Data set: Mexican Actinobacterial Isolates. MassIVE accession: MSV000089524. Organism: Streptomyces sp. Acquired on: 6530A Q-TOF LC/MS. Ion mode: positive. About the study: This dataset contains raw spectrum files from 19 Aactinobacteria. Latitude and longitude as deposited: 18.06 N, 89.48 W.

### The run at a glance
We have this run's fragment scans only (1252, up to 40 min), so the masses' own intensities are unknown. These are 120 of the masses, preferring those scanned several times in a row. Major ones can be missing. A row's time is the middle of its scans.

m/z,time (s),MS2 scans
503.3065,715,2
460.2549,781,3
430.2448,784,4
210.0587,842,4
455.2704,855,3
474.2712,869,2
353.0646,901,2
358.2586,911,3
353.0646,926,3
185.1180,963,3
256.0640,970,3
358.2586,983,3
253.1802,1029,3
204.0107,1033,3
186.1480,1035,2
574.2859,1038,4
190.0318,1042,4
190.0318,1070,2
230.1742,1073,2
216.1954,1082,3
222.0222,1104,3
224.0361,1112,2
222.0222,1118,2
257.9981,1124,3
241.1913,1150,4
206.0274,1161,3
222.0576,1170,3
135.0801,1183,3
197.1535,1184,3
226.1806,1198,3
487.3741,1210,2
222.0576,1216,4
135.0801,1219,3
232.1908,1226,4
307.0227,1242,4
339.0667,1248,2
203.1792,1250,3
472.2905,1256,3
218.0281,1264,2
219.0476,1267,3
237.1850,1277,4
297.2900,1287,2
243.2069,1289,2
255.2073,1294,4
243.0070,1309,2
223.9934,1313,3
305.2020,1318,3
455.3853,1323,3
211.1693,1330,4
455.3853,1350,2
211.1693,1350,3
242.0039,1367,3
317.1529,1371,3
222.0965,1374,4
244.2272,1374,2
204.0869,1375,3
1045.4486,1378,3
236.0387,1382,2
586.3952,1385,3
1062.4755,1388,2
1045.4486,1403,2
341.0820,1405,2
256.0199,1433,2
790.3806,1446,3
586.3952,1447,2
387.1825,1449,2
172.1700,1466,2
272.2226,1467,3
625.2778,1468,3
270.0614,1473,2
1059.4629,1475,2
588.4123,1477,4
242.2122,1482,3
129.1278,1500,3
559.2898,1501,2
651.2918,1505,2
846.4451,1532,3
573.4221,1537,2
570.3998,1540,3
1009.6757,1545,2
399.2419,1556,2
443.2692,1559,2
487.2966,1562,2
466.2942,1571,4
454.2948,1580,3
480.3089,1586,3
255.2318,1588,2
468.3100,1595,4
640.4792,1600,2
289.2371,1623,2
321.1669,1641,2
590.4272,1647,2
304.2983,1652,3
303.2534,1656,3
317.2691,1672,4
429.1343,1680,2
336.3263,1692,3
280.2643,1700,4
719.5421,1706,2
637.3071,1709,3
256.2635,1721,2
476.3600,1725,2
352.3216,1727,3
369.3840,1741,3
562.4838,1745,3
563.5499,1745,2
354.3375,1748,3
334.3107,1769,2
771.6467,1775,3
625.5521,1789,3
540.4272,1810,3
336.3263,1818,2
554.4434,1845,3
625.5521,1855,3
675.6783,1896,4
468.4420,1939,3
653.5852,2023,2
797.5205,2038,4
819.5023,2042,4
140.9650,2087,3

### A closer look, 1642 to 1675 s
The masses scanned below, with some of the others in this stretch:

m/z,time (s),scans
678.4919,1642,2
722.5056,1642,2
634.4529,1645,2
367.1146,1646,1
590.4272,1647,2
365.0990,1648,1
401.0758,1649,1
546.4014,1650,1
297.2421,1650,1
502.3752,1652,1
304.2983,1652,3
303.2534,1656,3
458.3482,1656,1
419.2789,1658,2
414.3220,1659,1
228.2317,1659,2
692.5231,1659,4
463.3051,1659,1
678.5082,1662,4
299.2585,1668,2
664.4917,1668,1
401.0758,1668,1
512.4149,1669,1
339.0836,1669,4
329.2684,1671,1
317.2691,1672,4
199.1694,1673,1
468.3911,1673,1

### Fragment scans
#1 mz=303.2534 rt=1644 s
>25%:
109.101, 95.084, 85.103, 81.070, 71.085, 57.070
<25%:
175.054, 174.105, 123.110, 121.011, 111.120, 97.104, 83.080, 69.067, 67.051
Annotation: Tentatively the lipid MG 14:0 (C17H34O4, [M+H]+).
Fragment ions: 109.101: C8H13+ | 95.084: C7H11+ | 81.070: C6H9+ | 71.085: C5H11+ | 57.070: C4H9+

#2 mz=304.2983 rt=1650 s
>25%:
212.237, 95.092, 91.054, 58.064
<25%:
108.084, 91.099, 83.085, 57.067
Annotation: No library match. Formula candidates: C21H38N+ 0.60. Under C21H38N+: assigned product ions: 212.237 C14H30N+, 91.054 C7H7+, 83.085 C6H11+, 58.064 C3H8N+.

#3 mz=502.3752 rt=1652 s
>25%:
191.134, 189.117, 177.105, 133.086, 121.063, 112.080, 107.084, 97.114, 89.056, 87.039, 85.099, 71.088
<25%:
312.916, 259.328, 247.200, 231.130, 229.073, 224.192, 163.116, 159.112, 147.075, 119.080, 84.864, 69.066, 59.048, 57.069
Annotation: Ion formula probably C27H52NO7+. Much of the strong signal is not assigned to this ion.

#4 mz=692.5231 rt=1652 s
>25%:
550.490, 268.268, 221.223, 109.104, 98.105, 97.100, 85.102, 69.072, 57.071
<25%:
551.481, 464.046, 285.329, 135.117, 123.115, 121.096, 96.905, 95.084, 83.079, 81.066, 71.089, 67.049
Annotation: Ion formula C37H75NO8P+; adduct and structure open.
Fragment ions: 551.481: C31H68O5P+ | 550.490: C31H69NO4P+ | 135.117: C10H15+ | 123.115: C9H15+ | 97.100: C7H13+ | 95.084: C7H11+ | 85.102: C6H13+ | 57.071: C4H9+

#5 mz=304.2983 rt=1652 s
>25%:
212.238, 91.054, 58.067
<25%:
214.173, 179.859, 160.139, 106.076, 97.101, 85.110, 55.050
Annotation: Benzododecinium, CCCCCCCCCCCC[N+](C)(C)Cc1ccccc1 or a close isomer (C21H38N, [M]+).
Fragment ions: 212.238: C14H30N+ (C7H8 lost) | 97.101: C7H13+ | 91.054: C7H7+

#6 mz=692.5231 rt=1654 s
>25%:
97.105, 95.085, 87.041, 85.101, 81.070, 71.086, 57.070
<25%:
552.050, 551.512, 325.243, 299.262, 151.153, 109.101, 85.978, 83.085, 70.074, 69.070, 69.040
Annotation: Ion formula C37H75NO8P+; adduct and structure open. Class: Glycerophospholipids.
Fragment ions: 109.101: C8H13+ | 95.085: C7H11+ | 85.101: C6H13+ | 83.085: C6H11+ | 81.070: C6H9+ | 71.086: C5H11+ | 69.070: C5H9+ | 57.070: C4H9+

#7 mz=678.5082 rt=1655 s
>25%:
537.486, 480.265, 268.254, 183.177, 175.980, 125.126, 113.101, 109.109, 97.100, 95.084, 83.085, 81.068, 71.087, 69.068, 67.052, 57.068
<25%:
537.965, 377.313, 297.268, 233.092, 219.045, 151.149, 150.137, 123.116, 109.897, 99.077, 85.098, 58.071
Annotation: Lipid: PE 31:0 (C36H72NO8P, [M+H]+).
Fragment ions: 537.486: C34H65O4+ | 233.092: C10H18O4P+ | 151.149: C11H19+ | 123.116: C9H15+ | 97.100: C7H13+ | 95.084: C7H11+ | 83.085: C6H11+ | 81.068: C6H9+ | 71.087: C5H11+ | 57.068: C4H9+

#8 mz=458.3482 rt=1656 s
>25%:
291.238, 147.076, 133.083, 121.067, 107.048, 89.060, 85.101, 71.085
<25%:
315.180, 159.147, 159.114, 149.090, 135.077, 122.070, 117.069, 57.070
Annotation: Ion formula C25H48NO6+; adduct and structure open.
Fragment ions: 315.180: C16H27O6+ | 117.069: C9H9+ | 107.048: C7H7O+ | 85.101: C6H13+ | 71.085: C5H11+ | 57.070: C4H9+

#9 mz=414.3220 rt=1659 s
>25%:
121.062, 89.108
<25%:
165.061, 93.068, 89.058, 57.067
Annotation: Ion formula probably C23H44NO5+. This spectrum alone may not be enough to confirm it. Much of the strong signal is not assigned to this ion.

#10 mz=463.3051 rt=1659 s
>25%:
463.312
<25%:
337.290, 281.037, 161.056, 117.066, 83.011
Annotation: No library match. Formula candidates: C25H44NaO6+ 0.08.

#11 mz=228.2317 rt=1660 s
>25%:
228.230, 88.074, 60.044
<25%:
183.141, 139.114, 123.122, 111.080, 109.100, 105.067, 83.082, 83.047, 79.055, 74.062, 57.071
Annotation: Likely formula C14H29NO ([M+H]+, ion C14H30NO+).
Fragment ions: 228.230: precursor | 111.080: C7H11O+ | 109.100: C8H13+ | 88.074: C4H10NO+ | 79.055: C6H7+ | 74.062: C3H8NO+ | 60.044: C2H6NO+ | 57.071: C4H9+

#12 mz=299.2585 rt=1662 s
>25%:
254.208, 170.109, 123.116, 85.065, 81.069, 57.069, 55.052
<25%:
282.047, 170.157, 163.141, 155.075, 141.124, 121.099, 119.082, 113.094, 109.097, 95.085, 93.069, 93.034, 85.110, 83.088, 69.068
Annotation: Ion formula C18H35O3+; adduct and structure open.
Structure candidates for C18H36O4 [M+H-H2O]+, most likely first: 6,7-dihydroxyoctadecanoic acid, CCCCCCCCCCCC(O)C(O)CCCCC(=O)O (28%) | none of these (72%)
Fragment ions: 123.116: C9H15+ | 95.085: C7H11+ | 93.069: C7H9+ | 85.065: C5H9O+ | 81.069: C6H9+ | 57.069: C4H9+

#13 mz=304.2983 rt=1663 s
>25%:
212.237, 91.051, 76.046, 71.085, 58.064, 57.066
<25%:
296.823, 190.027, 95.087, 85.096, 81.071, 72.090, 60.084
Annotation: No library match. Formula: undetermined. Fragments with one fitting formula: 81.071 C6H9+, 71.085 C5H11+, 58.064 C3H8N+.

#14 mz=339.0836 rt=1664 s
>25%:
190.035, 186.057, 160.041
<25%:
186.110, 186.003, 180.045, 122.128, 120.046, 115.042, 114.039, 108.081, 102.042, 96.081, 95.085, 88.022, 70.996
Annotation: Formula C15H18N2O3S2, ion [M+H]+. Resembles Pyochelin Methyl Ester (COC(=O)C1CSC(C2CSC(c3ccccc3O)=N2)N1C) but not peak for peak; possibly an isomer.
Fragment ions: 190.035: C7H12NOS2+ | 160.041: C6H10NO2S+ | 120.046: C4H10NOS+ | 70.996: C3H3S+

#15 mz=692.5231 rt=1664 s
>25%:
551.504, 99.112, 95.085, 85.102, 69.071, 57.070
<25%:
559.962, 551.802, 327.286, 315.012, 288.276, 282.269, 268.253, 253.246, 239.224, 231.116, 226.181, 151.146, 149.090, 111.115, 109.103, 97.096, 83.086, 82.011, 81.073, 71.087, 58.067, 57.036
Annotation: [M+H]+ of PE 32:0, C37H74NO8P (rule-based lipid annotation). Sum composition; the individual chains are not resolved.
Fragment ions: 551.504: C35H67O4+ | 327.286: C20H39O3+ | 226.181: C13H24NO2+ | 111.115: C8H15+ | 109.103: C8H13+ | 95.085: C7H11+ | 85.102: C6H13+ | 71.087: C5H11+ | 69.071: C5H9+ | 57.070: C4H9+

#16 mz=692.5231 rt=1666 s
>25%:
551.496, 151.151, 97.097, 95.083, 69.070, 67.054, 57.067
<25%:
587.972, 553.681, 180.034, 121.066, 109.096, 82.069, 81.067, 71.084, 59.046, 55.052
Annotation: Fragments are those of a phosphatidylethanolamine. Mass fits PE 32:0, C37H74NO8P, as [M+H]+.
Fragment ions: 121.066: C8H9O+ | 71.084: C5H11+ | 69.070: C5H9+ | 67.054: C5H7+ | 55.052: C4H7+

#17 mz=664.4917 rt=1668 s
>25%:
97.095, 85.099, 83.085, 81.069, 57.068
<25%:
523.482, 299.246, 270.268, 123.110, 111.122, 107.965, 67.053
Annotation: Ion formula probably C35H71NO8P+.
Fragment ions: 85.099: C6H13+ | 83.085: C6H11+ | 81.069: C6H9+ | 67.053: C5H7+ | 57.068: C4H9+

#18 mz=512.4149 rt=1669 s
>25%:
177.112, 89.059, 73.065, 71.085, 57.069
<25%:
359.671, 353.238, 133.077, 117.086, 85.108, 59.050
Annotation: Tentatively Dodecylheptaglycol, CCCCCCCCCCCCOCCOCCOCCOCCOCCOCCOCCO or a related isomer (C26H54O8, [M+NH4]+).
Fragment ions: 177.112: C8H17O4+ | 89.059: C4H9O2+ | 73.065: C4H9O+ | 71.085: C5H11+ | 59.050: C3H7O+ | 57.069: C4H9+

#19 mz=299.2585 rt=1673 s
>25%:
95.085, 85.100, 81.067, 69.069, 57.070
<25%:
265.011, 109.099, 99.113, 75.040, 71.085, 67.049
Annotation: Ion formula C18H35O3+; adduct and structure open. May be an in-source fragment.
Fragment ions: 95.085: C7H11+ | 85.100: C6H13+ | 71.085: C5H11+ | 69.069: C5H9+ | 57.070: C4H9+

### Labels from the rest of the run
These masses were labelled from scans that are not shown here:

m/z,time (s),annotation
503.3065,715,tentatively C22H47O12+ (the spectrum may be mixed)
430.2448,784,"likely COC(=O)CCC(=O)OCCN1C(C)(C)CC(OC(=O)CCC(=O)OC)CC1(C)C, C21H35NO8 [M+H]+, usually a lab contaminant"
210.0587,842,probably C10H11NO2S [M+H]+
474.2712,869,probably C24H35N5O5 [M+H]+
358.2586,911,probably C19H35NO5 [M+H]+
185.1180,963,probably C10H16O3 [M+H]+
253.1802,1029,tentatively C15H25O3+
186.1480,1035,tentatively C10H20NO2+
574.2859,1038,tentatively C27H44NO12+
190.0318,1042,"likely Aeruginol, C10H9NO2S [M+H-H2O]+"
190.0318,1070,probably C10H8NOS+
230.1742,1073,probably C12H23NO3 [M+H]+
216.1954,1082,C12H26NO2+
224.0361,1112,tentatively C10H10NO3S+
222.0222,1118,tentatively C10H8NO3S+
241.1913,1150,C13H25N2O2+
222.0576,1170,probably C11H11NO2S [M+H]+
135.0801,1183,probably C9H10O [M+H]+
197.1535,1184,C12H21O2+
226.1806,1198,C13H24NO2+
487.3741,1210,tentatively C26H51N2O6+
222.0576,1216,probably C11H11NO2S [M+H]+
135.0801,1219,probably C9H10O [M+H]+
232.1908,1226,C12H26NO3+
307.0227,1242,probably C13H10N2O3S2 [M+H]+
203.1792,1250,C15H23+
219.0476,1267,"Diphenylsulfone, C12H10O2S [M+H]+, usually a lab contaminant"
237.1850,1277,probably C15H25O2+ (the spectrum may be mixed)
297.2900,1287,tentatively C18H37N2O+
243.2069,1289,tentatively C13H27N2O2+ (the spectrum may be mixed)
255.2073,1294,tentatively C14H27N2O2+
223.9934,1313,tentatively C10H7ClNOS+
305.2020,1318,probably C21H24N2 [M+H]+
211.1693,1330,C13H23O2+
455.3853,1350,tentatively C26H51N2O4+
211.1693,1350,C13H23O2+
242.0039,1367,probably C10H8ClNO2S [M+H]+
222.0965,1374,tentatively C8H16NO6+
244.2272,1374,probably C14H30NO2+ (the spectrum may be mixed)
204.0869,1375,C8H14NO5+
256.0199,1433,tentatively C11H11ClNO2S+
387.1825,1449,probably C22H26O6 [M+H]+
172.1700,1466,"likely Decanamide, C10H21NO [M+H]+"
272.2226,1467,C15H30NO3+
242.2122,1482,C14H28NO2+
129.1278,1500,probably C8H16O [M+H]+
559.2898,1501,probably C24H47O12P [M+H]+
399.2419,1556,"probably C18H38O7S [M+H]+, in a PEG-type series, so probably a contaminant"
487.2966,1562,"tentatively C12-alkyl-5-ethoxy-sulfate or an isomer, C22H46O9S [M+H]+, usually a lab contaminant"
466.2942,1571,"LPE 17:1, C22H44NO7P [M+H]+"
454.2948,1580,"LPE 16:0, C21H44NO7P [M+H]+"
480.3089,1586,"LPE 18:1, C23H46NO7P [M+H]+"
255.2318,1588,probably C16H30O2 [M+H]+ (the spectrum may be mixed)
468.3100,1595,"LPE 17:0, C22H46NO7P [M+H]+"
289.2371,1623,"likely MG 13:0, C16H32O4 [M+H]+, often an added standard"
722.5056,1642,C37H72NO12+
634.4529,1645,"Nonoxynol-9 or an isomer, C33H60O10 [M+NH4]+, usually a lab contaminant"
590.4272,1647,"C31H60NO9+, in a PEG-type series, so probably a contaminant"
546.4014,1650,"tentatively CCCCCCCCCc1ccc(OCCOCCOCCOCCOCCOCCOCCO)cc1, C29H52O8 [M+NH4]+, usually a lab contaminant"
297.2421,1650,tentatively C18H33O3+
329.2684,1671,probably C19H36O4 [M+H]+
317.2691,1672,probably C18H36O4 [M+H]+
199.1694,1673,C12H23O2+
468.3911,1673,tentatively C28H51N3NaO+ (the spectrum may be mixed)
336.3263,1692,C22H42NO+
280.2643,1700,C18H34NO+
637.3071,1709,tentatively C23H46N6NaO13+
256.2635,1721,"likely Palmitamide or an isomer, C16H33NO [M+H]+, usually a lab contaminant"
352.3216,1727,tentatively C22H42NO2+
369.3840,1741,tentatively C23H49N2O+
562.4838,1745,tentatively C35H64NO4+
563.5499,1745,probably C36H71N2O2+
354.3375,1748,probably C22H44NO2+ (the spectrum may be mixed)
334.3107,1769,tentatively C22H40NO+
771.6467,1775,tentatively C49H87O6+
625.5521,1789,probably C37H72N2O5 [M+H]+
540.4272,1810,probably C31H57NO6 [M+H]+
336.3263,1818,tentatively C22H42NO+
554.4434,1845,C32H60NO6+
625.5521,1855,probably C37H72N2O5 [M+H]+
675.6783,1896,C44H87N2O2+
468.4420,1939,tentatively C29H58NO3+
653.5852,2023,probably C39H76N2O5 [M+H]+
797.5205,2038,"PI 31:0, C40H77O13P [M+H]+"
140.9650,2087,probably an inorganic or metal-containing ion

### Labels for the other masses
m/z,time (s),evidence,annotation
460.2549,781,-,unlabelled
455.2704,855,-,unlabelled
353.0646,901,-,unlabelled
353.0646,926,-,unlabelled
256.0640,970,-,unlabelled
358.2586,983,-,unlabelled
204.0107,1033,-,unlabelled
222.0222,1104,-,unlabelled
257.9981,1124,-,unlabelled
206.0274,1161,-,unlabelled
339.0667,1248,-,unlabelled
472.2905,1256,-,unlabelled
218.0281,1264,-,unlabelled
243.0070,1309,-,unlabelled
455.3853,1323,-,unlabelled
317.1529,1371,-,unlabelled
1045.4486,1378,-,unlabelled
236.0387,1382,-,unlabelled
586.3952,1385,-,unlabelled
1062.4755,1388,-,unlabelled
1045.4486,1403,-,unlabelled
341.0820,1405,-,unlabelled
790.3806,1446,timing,probably [2M+NH4]+ of the molecule that gives 387.1825 (C22H26O6)
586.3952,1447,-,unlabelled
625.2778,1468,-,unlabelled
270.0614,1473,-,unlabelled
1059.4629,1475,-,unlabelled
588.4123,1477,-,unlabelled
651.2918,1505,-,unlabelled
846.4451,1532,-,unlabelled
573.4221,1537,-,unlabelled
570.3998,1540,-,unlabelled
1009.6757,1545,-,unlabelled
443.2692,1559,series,"likely a PEG-type polymer or detergent, in a series 44.026 Da apart in neutral mass"
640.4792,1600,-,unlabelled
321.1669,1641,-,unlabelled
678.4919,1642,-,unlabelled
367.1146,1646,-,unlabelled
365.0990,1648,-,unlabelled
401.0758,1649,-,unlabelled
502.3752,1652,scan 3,"tentatively C27H52NO7+ (the spectrum may be mixed), in a PEG-type series, so probably a contaminant"
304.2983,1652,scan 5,"Benzododecinium or an isomer, C21H38N [M]+, usually a lab contaminant"
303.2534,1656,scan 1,"tentatively MG 14:0, C17H34O4 [M+H]+"
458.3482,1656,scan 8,"C25H48NO6+, in a PEG-type series, so probably a contaminant"
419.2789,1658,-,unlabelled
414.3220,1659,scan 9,"tentatively C23H44NO5+ (the spectrum may be mixed), in a PEG-type series, so probably a contaminant"
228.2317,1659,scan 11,probably C14H29NO [M+H]+
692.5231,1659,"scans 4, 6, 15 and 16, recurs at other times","PE 32:0, C37H74NO8P [M+H]+ (perhaps background, or a peak's tail)"
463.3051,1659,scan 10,unlabelled
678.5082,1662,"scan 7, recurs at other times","PE 31:0, C36H72NO8P [M+H]+ (perhaps background, or a peak's tail)"
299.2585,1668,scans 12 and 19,C18H35O3+
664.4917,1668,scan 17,tentatively C35H71NO8P+
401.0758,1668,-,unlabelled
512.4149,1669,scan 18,"tentatively Dodecylheptaglycol or an isomer, C26H54O8 [M+NH4]+, usually a lab contaminant"
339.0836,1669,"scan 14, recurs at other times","tentatively Pyochelin Methyl Ester or an isomer, C15H18N2O3S2 [M+H]+ (perhaps background, or a peak's tail)"
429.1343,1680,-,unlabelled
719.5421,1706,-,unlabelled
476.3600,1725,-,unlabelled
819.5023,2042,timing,probably [M+Na]+ of the molecule that gives 797.5205 (PI 31:0)

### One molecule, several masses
- At 1449 s, 2 masses probably come from one molecule, C22H26O6: 387.1825 [M+H]+ and 790.3806 [2M+NH4]+.
- At 2038 s, 2 masses probably come from one molecule, PI 31:0 (C40H77O13P): 797.5205 [M+H]+ and 819.5023 [M+Na]+.